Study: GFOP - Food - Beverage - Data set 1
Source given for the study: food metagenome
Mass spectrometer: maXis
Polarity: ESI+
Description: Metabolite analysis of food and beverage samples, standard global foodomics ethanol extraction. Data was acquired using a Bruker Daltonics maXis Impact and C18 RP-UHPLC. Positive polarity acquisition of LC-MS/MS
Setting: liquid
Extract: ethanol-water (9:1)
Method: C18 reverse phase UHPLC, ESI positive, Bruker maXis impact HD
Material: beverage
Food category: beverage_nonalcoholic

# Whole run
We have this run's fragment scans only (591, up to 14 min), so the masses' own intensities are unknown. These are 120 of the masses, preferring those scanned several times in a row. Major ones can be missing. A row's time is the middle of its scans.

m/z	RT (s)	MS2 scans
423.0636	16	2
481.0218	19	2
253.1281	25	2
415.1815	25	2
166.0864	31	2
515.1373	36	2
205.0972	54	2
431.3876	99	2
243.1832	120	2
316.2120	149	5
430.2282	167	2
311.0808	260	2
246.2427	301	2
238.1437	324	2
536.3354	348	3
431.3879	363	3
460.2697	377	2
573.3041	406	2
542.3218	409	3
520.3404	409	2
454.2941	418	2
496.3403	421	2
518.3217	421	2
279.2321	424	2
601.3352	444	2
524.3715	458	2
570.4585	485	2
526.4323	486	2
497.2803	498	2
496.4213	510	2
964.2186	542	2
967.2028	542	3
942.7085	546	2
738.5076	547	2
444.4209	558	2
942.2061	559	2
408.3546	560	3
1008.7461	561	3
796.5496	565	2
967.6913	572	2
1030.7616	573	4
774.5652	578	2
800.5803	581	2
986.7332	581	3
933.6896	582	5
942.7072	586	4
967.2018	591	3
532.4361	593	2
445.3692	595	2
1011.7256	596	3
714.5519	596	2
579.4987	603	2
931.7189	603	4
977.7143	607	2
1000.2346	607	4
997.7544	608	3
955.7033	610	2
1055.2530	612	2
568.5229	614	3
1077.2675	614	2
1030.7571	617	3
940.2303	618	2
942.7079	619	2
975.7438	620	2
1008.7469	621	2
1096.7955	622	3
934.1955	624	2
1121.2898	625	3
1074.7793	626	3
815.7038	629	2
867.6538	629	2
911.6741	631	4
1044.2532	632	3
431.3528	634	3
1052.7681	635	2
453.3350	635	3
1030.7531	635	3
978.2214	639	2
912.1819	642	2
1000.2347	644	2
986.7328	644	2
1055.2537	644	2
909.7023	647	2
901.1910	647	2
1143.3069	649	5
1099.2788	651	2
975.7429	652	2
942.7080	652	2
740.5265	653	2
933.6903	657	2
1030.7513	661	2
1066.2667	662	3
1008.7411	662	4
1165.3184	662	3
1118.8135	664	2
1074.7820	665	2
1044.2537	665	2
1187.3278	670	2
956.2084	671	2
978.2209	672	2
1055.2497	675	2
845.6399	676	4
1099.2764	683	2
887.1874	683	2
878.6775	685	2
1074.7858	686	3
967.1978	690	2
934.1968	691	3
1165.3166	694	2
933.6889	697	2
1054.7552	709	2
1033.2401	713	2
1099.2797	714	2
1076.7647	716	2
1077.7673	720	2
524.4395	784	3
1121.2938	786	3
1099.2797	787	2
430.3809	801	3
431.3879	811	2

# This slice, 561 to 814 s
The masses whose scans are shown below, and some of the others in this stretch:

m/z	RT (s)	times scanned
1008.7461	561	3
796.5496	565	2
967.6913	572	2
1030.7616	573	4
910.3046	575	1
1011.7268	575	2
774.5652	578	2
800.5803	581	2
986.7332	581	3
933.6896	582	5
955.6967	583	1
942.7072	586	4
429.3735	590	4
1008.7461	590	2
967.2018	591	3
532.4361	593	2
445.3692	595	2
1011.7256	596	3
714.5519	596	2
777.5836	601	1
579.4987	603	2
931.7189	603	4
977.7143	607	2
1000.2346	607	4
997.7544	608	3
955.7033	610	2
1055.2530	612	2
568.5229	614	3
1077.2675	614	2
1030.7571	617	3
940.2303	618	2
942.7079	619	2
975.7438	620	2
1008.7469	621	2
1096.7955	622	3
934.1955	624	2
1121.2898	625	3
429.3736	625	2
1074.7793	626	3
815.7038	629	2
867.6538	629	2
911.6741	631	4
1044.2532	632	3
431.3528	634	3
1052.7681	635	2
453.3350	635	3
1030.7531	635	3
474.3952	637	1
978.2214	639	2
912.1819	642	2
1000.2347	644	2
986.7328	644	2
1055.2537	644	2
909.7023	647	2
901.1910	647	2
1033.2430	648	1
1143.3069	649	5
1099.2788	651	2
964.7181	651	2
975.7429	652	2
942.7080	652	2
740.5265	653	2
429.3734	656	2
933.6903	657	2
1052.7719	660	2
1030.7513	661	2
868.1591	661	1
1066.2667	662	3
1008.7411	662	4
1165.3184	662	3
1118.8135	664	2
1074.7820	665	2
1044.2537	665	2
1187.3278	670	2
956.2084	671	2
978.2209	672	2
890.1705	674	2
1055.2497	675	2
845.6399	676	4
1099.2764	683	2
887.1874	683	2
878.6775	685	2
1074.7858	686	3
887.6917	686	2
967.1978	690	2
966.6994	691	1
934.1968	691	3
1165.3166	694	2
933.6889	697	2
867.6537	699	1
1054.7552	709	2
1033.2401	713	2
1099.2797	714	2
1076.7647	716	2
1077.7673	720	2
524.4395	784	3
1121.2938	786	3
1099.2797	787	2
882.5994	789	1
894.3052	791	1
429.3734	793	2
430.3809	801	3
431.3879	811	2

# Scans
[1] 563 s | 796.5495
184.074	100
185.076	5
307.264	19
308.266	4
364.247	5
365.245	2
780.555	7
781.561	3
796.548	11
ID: C44H79NO9P+; most likely C44H78NO9P as [M+H]+. No structure assigned. Confidence 0.83.
Peak assignments:
  796.548 precursor
  184.074 C5H15NO4P+

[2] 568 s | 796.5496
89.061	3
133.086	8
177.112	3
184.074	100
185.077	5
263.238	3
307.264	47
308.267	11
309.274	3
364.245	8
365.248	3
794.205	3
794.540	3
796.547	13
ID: Tentative composition C42H80NNaO9P+. This spectrum alone may not be enough to confirm it. Confidence 0.51.

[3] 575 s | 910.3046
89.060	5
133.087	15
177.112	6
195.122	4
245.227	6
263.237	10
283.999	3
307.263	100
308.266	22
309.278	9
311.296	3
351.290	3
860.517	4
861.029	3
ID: Low-mass fragments fit 89.060 C4H9O2+.

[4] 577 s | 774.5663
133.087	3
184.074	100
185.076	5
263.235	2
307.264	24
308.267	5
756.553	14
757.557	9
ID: C42H81NO9P+; most likely C42H80NO9P as [M+H]+. No structure assigned. Confidence 0.75.
Peak assignments:
  184.074 C5H15NO4P+

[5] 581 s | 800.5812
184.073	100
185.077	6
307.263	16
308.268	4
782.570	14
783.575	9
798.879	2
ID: A weak lead: PC 36:3;O, C44H82NO9P, [M+H]+. A better scan would help confirm this. Confidence 0.53.
Peak assignments:
  782.570 C44H81NO8P+ (loss of H2O)
  184.073 C5H15NO4P+

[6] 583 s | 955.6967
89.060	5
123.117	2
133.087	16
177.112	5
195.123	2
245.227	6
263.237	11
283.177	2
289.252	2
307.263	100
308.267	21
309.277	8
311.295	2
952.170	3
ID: Low-mass fragments fit 89.060 C4H9O2+.

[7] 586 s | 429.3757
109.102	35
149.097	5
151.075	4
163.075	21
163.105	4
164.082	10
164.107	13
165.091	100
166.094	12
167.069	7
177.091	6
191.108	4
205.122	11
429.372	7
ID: Low-mass fragments fit 165.091 C10H13O2+, 149.097 C10H13O+.

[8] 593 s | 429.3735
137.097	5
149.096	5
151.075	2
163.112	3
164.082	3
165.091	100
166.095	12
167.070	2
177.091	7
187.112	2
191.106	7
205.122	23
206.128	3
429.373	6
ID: C29H49O2+; most likely C29H48O2 as [M+H]+. No structure assigned. Confidence 0.82.
Chance of each structure for C29H48O2 [M+H]+:
  Cc1c(C)c2c(c(C)c1O)CCC(C)(C=CCC(C)CCCC(C)CCCC(C)C)O2: 19%
  Cc1c(C)c2c(c(C)c1O)CCC(C)(CCCC(C)CCCC(C)CCC1CC1C)O2: 5%
  C=C(C)C(CCC(C)CCCC(C)C)CCC1(C)CCc2c(C)c(O)c(C)c(C)c2O1: 4%
  CCCCCCCCCCCCCC=CCC1(C)CCc2c(C)c(O)c(C)c(C)c2O1: 3%
  other: 69%
Peak assignments:
  429.373 precursor
  205.122 C13H17O2+
  177.091 C11H13O2+
  165.091 C10H13O2+
  149.096 C10H13O+
  137.097 C9H13O+

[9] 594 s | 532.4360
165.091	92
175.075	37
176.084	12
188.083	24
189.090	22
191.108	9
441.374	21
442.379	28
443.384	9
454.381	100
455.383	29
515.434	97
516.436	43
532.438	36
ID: Tentative composition C33H58NO4+. Confidence 0.70.
Peak assignments:
  532.438 precursor
  515.434 C33H57NO3+•
  454.381 C31H50O2+•
  441.374 C30H49O2+ (loss of C3H9NO2)
  188.083 C12H12O2+•
  176.084 C11H12O2+•
  175.075 C11H11O2+
  165.091 C10H13O2+

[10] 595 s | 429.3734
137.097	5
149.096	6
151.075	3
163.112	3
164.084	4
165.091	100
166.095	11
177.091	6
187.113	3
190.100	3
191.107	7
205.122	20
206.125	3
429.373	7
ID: C29H49O2+; most likely C29H48O2 as [M+H]+. No structure assigned. Confidence 0.81.
Chance of each structure for C29H48O2 [M+H]+:
  Cc1c(C)c2c(c(C)c1O)CCC(C)(C=CCC(C)CCCC(C)CCCC(C)C)O2: 19%
  Cc1c(C)c2c(c(C)c1O)CCC(C)(CCCC(C)CCCC(C)CCC1CC1C)O2: 5%
  C=C(C)C(CCC(C)CCCC(C)C)CCC1(C)CCc2c(C)c(O)c(C)c(C)c2O1: 4%
  CCCCCCCCCCCCCC=CCC1(C)CCc2c(C)c(O)c(C)c(C)c2O1: 3%
  other: 69%
Peak assignments:
  429.373 precursor
  205.122 C13H17O2+
  191.107 C12H15O2+
  177.091 C11H13O2+
  165.091 C10H13O2+
  149.096 C10H13O+
  137.097 C9H13O+

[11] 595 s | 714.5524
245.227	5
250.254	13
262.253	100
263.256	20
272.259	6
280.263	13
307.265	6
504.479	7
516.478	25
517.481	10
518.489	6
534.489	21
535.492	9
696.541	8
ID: A weak lead: HexCer 34:2;O3, C40H75NO9, [M+H]+. Confidence 0.53.
Peak assignments:
  696.541 C40H74NO8+ (loss of H2O)
  534.489 C34H64NO3+ (loss of C6H12O6)
  516.478 C34H62NO2+ (loss of C6H14O7)
  504.479 C33H62NO2+
  280.263 C18H34NO+
  272.259 C16H34NO2+
  262.253 C18H32N+
  250.254 C17H32N+

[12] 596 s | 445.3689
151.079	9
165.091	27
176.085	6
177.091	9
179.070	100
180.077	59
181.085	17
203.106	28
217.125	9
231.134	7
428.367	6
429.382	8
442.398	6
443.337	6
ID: Tentative composition C29H49O3+. This spectrum alone may not be enough to confirm it. Confidence 0.52.
Peak assignments:
  203.106 C13H15O2+
  179.070 C10H11O3+
  177.091 C11H13O2+
  165.091 C10H13O2+

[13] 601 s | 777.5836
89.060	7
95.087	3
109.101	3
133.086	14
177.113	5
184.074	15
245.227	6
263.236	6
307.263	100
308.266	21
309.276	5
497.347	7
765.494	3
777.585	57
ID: Low-mass fragments fit 89.060 C4H9O2+.

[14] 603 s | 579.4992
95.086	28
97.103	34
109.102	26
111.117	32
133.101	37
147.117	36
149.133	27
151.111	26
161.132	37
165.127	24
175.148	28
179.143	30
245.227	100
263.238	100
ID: Tentative composition C36H67O5+. Confidence 0.52.
Chance of each structure for C36H66O5 [M+H]+:
  CCCCCCC(O)CC=CCCCCCCCC(=O)OC(CC=CCCCCCCCC(=O)O)CCCCCC: 16%
  CCCCCCC(O)CC=CCCCCCCCC(=O)OC(=O)CCCCCCCC=CCC(O)CCCCCC: 7%
  CCCCCCC(CC=CCCCCCCCC(=O)O)OC(CC=CCCCCCCCC(=O)O)CCCCCC: 5%
  10-[(Z)-10-hydroxyoctadec-12-enoyl]oxyoctadec-12-enoic acid, CCCCCC=CCC(O)CCCCCCCCC(=O)OC(CC=CCCCCC)CCCCCCCCC(=O)O: 3%
  other: 69%
Peak assignments:
  179.143 C12H19O+
  175.148 C13H19+
  165.127 C11H17O+
  161.132 C12H17+
  149.133 C11H17+
  147.117 C11H15+
  111.117 C8H15+
  109.102 C8H13+
  95.086 C7H11+

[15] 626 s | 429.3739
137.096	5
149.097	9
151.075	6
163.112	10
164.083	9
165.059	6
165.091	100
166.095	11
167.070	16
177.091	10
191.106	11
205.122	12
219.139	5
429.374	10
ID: C29H49O2+; most likely C29H48O2 as [M+H]+. No structure assigned. Confidence 0.72.
Peak assignments:
  429.374 precursor
  219.139 C14H19O2+
  177.091 C11H13O2+
  165.091 C10H13O2+
  163.112 C11H15O+
  151.075 C9H11O2+
  149.097 C10H13O+
  137.096 C9H13O+

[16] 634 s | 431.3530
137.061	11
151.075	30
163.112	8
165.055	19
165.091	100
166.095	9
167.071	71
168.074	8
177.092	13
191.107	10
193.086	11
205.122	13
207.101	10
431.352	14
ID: Tentative composition C28H47O3+. A better scan would help confirm this. Confidence 0.70.
Chance of each structure for C28H46O3 [M+H]+:
  CC1=C(C)C2=C(CCC(C)(CCCC(C)CCCC(C)CCCC(C)C)O2)C(=O)C1=O: 7%
  CC(=CCC1=C(O)C(C)=C(C)C(=O)C1=O)CCCC(C)CCCC(C)CCCC(C)C: 4%
  Cc1c(O)cc2c(c1C)OC(C)(CCCC(C)CCCC(C)CCCC(C)C)CC2=O: 3%
  other: 86%
Peak assignments:
  431.352 precursor
  207.101 C12H15O3+
  205.122 C13H17O2+
  193.086 C11H13O3+
  191.107 C12H15O2+
  177.092 C11H13O2+
  167.071 C9H11O3+
  165.091 C10H13O2+
  165.055 C9H9O3+
  163.112 C11H15O+
  151.075 C9H11O2+
  137.061 C8H9O2+

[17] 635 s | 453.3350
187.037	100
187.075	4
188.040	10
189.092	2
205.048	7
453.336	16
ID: Tentative composition C28H46NaO3+. Confidence 0.58.
Chance of each structure for C28H46O3 [M+Na]+:
  Cc1c(O)cc2c(c1C=O)OC(C)(CCCC(C)CCCC(C)CCCC(C)C)CC2: 11%
  Cc1cc(O)c(C=O)c2c1OC(C)(CCCC(C)CCCC(C)CCCC(C)C)CC2: 10%
  CC(=O)c1c(O)ccc2c1OC(C)(CCCC(C)CCCC(C)CCCC(C)C)CC2: 6%
  CC(=O)c1cc2c(cc1O)OC(C)(CCCC(C)CCCC(C)CCCC(C)C)CC2: 4%
  other: 69%
Peak assignments:
  453.336 precursor
  187.037 C9H8NaO3+

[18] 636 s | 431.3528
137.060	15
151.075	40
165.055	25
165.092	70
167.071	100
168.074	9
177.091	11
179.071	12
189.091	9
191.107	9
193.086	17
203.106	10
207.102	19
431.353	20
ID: Tentative composition C28H47O3+. Confidence 0.72.
Peak assignments:
  431.353 precursor
  207.102 C12H15O3+
  193.086 C11H13O3+
  191.107 C12H15O2+
  189.091 C12H13O2+
  179.071 C10H11O3+
  177.091 C11H13O2+
  167.071 C9H11O3+
  165.092 C10H13O2+
  165.055 C9H9O3+
  151.075 C9H11O2+
  137.060 C8H9O2+

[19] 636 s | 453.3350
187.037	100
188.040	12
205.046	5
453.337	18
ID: Tentative composition C28H46NaO3+. Confidence 0.58.
Chance of each structure for C28H46O3 [M+Na]+:
  Cc1c(O)cc2c(c1C=O)OC(C)(CCCC(C)CCCC(C)CCCC(C)C)CC2: 11%
  Cc1cc(O)c(C=O)c2c1OC(C)(CCCC(C)CCCC(C)CCCC(C)C)CC2: 10%
  CC(=O)c1c(O)ccc2c1OC(C)(CCCC(C)CCCC(C)CCCC(C)C)CC2: 6%
  CC(=O)c1cc2c(cc1O)OC(C)(CCCC(C)CCCC(C)CCCC(C)C)CC2: 4%
  other: 69%
Peak assignments:
  453.337 precursor
  187.037 C9H8NaO3+

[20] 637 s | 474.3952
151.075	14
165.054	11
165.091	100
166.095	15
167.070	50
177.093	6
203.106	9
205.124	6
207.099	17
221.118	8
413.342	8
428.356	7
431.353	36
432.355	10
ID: Formula candidates: C30H52NO3+, score 0.76. If right, neutral C30H51NO3, [M+H]+. If C30H52NO3+: assigned product ions: 431.353 C28H47O3+, 413.342 C28H45O2+, 221.118 C13H17O3+, 205.124 C13H17O2+, 203.106 C13H15O2+, 167.070 C9H11O3+, 165.091 C10H13O2+, 165.054 C9H9O3+, 151.075 C9H11O2+.

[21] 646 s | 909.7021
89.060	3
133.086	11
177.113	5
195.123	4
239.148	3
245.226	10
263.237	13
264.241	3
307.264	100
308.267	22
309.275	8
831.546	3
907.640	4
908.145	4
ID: Tentative composition C50H99N2NaO8P+. This ion alone may not settle the call. Confidence 0.75.
Peak assignments:
  195.123 C8H19O5+

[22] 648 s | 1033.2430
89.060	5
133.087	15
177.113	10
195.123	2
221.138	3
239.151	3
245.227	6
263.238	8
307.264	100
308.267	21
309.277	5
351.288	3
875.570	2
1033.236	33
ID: Low-mass fragments fit 89.060 C4H9O2+.

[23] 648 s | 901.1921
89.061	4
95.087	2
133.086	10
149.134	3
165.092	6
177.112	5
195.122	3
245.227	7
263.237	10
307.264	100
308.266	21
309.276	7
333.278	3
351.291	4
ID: Low-mass fragments fit 165.092 C10H13O2+.

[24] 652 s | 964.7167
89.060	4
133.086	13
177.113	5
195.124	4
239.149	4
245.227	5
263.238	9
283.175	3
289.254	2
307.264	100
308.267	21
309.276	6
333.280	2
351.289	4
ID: Tentative composition C48H102NO17+. This spectrum alone may not be enough to confirm it. Confidence 0.66.
Chance of each structure for C48H98O17 [M+NH4]+:
  CC(O)COC(C)COC(C)COC(C)COC(C)COC(C)COC(C)COC(C)COC(C)COC(C)COC(C)COC(C)COC(C)COC(C)COC(C)COC(C)CO: 45%
  other: 55%
Peak assignments:
  195.124 C8H19O5+
  89.060 C4H9O2+

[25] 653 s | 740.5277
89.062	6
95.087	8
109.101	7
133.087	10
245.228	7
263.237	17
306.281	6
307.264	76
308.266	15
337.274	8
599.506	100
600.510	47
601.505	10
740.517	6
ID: Tentative composition C37H70N7O8+. This spectrum alone may not be enough to confirm it. Confidence 0.60.
Peak assignments:
  337.274 C21H37O3+
  306.281 C20H36NO+
  109.101 C8H13+

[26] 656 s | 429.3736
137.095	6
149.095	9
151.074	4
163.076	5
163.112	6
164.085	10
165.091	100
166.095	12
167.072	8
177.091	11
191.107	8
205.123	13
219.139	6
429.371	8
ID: Ion formula C29H49O2+; adduct and structure open. Confidence 0.98. Class: Prenol lipids.
Chance of each structure for C29H48O2 [M+H]+:
  Cc1c(C)c2c(c(C)c1O)CCC(C)(C=CCC(C)CCCC(C)CCCC(C)C)O2: 26%
  other: 74%
Peak assignments:
  429.371 precursor
  219.139 C14H19O2+
  205.123 C13H17O2+
  191.107 C12H15O2+
  177.091 C11H13O2+
  165.091 C10H13O2+
  164.085 C10H12O2+•
  163.112 C11H15O+
  163.076 C10H11O2+

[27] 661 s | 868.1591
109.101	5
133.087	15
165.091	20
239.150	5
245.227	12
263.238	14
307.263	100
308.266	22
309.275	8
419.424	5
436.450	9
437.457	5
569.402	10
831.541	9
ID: Low-mass fragments fit 165.091 C10H13O2+.

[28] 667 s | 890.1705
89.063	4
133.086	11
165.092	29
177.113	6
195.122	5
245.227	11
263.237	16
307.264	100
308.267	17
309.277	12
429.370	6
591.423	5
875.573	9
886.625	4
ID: Low-mass fragments fit 165.092 C10H13O2+.

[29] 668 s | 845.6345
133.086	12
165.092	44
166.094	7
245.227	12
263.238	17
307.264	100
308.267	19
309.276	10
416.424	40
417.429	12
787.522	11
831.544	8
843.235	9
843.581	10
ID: Low-mass fragments fit 165.092 C10H13O2+.

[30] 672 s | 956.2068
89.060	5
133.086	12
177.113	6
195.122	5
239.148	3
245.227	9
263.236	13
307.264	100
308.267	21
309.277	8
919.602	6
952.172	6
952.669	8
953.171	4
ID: Low-mass fragments fit 89.060 C4H9O2+.

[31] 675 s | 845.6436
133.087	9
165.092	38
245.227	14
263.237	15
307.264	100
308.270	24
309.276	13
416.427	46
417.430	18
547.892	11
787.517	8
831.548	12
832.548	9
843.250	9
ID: Low-mass fragments fit 165.092 C10H13O2+.

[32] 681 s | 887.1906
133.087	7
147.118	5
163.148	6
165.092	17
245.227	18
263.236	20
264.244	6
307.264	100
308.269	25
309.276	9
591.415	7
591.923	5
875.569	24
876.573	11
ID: Low-mass fragments fit 165.092 C10H13O2+, 163.148 C12H19+.

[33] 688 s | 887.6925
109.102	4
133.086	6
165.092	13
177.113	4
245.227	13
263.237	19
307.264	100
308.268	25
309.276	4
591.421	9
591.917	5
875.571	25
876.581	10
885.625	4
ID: Low-mass fragments fit 165.092 C10H13O2+.

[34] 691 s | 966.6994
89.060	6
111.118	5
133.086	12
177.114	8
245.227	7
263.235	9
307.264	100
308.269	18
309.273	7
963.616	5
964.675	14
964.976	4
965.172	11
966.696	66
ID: Low-mass fragments fit 89.060 C4H9O2+.

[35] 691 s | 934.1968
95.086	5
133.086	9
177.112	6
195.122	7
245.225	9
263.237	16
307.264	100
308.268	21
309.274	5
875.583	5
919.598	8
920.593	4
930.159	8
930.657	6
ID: Low-mass fragments fit 95.086 C7H11+.

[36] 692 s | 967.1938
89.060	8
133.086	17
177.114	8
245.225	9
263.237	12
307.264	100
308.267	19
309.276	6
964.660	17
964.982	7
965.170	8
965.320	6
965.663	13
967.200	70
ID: Low-mass fragments fit 89.060 C4H9O2+.

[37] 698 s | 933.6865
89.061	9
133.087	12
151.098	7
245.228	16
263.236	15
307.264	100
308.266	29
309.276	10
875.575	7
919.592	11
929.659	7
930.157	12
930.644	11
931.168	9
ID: Low-mass fragments fit 151.098 C7H11N4+.

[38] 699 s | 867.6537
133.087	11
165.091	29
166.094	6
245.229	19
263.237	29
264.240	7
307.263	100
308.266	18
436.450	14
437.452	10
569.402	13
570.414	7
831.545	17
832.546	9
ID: Not annotated.

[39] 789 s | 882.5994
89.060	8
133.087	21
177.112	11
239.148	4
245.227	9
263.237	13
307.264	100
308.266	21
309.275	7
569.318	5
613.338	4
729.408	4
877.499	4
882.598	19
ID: Low-mass fragments fit 89.060 C4H9O2+.

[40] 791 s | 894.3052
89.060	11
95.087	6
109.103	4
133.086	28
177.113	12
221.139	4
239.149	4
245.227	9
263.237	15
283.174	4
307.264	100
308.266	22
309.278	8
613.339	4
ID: Low-mass fragments fit 89.060 C4H9O2+.

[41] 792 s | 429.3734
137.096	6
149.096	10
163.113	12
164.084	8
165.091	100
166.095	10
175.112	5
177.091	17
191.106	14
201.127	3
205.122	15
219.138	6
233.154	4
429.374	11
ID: C29H49O2+; most likely C29H48O2 as [M+H]+. No structure assigned. Confidence 0.74. Class: Prenol lipids.
Peak assignments:
  429.374 precursor
  219.138 C14H19O2+
  205.122 C13H17O2+
  191.106 C12H15O2+
  177.091 C11H13O2+
  175.112 C12H15O+
  165.091 C10H13O2+
  163.113 C11H15O+
  149.096 C10H13O+
  137.096 C9H13O+

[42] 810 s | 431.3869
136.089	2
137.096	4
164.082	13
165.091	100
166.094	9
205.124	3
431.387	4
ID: [M+H]+ of C29H50O2: alpha-Tocopherol, Cc1c(C)c2c(c(C)c1O)CCC(C)(CCCC(C)CCCC(C)CCCC(C)C)O2, or an isomer much like it. Confidence 0.94. Class: Prenol lipids.
Peak assignments:
  431.387 precursor
  165.091 C10H13O2+
  137.096 C9H13O+

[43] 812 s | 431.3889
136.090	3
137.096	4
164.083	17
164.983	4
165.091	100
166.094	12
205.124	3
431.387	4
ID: [M+H]+ of C29H50O2: alpha-Tocopherol, Cc1c(C)c2c(c(C)c1O)CCC(C)(CCCC(C)CCCC(C)CCCC(C)C)O2, or an isomer much like it. Confidence 0.94.
Peak assignments:
  431.387 precursor
  165.091 C10H13O2+
  164.083 C10H12O2+•
  137.096 C9H13O+

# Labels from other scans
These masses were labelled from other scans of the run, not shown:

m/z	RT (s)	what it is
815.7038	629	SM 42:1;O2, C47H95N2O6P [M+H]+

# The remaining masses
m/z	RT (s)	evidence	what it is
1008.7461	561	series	probably a PEG-type polymer or detergent, one of a series 44.026 Da apart in neutral mass
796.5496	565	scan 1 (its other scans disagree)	probably C44H78NO9P [M+H]+
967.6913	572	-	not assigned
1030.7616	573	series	probably a PEG-type polymer or detergent, one of a series 44.026 Da apart in neutral mass
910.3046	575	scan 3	not assigned
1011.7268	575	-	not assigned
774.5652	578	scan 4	probably C42H80NO9P [M+H]+
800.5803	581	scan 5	tentatively PC 36:3;O, C44H82NO9P [M+H]+
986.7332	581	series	probably a PEG-type polymer or detergent, one of a series 44.026 Da apart in neutral mass
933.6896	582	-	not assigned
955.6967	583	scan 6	not assigned
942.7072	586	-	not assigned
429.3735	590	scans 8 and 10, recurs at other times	probably C29H48O2 [M+H]+ (perhaps background, or a peak's tail)
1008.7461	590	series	probably a PEG-type polymer or detergent, one of a series 44.026 Da apart in neutral mass
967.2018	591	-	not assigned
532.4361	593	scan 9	tentatively C33H58NO4+
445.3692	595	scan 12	tentatively C29H49O3+
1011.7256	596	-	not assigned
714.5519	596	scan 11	tentatively HexCer 34:2;O3, C40H75NO9 [M+H]+
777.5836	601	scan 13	not assigned
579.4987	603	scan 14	tentatively C36H67O5+
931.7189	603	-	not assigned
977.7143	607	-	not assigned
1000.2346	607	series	probably a PEG-type polymer or detergent, one of a series 44.026 Da apart in neutral mass
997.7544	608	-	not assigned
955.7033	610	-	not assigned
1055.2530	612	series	probably a PEG-type polymer or detergent, one of a series 44.026 Da apart in neutral mass
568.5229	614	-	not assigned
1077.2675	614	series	probably a PEG-type polymer or detergent, one of a series 44.026 Da apart in neutral mass
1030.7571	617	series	probably a PEG-type polymer or detergent, one of a series 44.026 Da apart in neutral mass
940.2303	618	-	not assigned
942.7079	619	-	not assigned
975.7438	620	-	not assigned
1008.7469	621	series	probably a PEG-type polymer or detergent, one of a series 44.026 Da apart in neutral mass
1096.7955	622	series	probably a PEG-type polymer or detergent, one of a series 44.026 Da apart in neutral mass
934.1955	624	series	probably a PEG-type polymer or detergent, one of a series 44.026 Da apart in neutral mass
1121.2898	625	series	probably a PEG-type polymer or detergent, one of a series 44.026 Da apart in neutral mass
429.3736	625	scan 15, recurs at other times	probably C29H48O2 [M+H]+ (perhaps background, or a peak's tail)
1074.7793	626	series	probably a PEG-type polymer or detergent, one of a series 44.026 Da apart in neutral mass
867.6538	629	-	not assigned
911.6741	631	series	probably a PEG-type polymer or detergent, one of a series 44.026 Da apart in neutral mass
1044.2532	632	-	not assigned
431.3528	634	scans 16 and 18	tentatively C28H47O3+
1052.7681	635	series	probably a PEG-type polymer or detergent, one of a series 44.026 Da apart in neutral mass
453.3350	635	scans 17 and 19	tentatively C28H46NaO3+
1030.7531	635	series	probably a PEG-type polymer or detergent, one of a series 44.026 Da apart in neutral mass
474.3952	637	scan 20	not assigned
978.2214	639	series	probably a PEG-type polymer or detergent, one of a series 44.026 Da apart in neutral mass
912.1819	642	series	probably a PEG-type polymer or detergent, one of a series 44.026 Da apart in neutral mass
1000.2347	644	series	probably a PEG-type polymer or detergent, one of a series 44.026 Da apart in neutral mass
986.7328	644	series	probably a PEG-type polymer or detergent, one of a series 44.026 Da apart in neutral mass
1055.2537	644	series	probably a PEG-type polymer or detergent, one of a series 44.026 Da apart in neutral mass
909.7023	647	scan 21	tentatively C50H99N2NaO8P+
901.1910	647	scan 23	not assigned
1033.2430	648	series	probably a PEG-type polymer or detergent, one of a series 44.026 Da apart in neutral mass
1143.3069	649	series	probably a PEG-type polymer or detergent, one of a series 44.026 Da apart in neutral mass
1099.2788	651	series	probably a PEG-type polymer or detergent, one of a series 44.026 Da apart in neutral mass
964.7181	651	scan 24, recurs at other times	tentatively C48H102NO17+ (perhaps background, or a peak's tail)
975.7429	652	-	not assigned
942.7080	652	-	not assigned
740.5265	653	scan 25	tentatively C37H70N7O8+
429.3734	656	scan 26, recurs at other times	C29H49O2+ (perhaps background, or a peak's tail)
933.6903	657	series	probably a PEG-type polymer or detergent, one of a series 44.026 Da apart in neutral mass
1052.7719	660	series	probably a PEG-type polymer or detergent, one of a series 44.026 Da apart in neutral mass
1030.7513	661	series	probably a PEG-type polymer or detergent, one of a series 44.026 Da apart in neutral mass
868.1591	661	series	probably a PEG-type polymer or detergent, one of a series 44.026 Da apart in neutral mass
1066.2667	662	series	probably a PEG-type polymer or detergent, one of a series 44.026 Da apart in neutral mass
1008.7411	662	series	probably a PEG-type polymer or detergent, one of a series 44.026 Da apart in neutral mass
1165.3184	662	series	probably a PEG-type polymer or detergent, one of a series 44.026 Da apart in neutral mass
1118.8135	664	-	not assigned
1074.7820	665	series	probably a PEG-type polymer or detergent, one of a series 44.026 Da apart in neutral mass
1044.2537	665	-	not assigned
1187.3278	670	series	probably a PEG-type polymer or detergent, one of a series 44.026 Da apart in neutral mass
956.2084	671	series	probably a PEG-type polymer or detergent, one of a series 44.026 Da apart in neutral mass
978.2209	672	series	probably a PEG-type polymer or detergent, one of a series 44.026 Da apart in neutral mass
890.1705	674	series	probably a PEG-type polymer or detergent, one of a series 44.026 Da apart in neutral mass
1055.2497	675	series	probably a PEG-type polymer or detergent, one of a series 44.026 Da apart in neutral mass
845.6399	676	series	probably a PEG-type polymer or detergent, one of a series 44.026 Da apart in neutral mass
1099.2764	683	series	probably a PEG-type polymer or detergent, one of a series 44.026 Da apart in neutral mass
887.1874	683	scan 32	not assigned
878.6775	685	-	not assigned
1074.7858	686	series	probably a PEG-type polymer or detergent, one of a series 44.026 Da apart in neutral mass
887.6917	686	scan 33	not assigned
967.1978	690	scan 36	not assigned
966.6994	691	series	probably a PEG-type polymer or detergent, one of a series 44.026 Da apart in neutral mass
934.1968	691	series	probably a PEG-type polymer or detergent, one of a series 44.026 Da apart in neutral mass
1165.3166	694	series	probably a PEG-type polymer or detergent, one of a series 44.026 Da apart in neutral mass
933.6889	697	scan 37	not assigned
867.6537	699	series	probably a PEG-type polymer or detergent, one of a series 44.026 Da apart in neutral mass
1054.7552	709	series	probably a PEG-type polymer or detergent, one of a series 44.026 Da apart in neutral mass
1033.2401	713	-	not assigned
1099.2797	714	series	probably a PEG-type polymer or detergent, one of a series 44.026 Da apart in neutral mass
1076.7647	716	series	probably a PEG-type polymer or detergent, one of a series 44.026 Da apart in neutral mass
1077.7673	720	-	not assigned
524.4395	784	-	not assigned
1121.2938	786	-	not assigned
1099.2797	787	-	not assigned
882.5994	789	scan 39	not assigned
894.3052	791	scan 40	not assigned
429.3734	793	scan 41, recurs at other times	probably C29H48O2 [M+H]+ (perhaps background, or a peak's tail)
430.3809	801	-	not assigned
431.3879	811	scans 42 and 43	alpha-Tocopherol or an isomer, C29H50O2 [M+H]+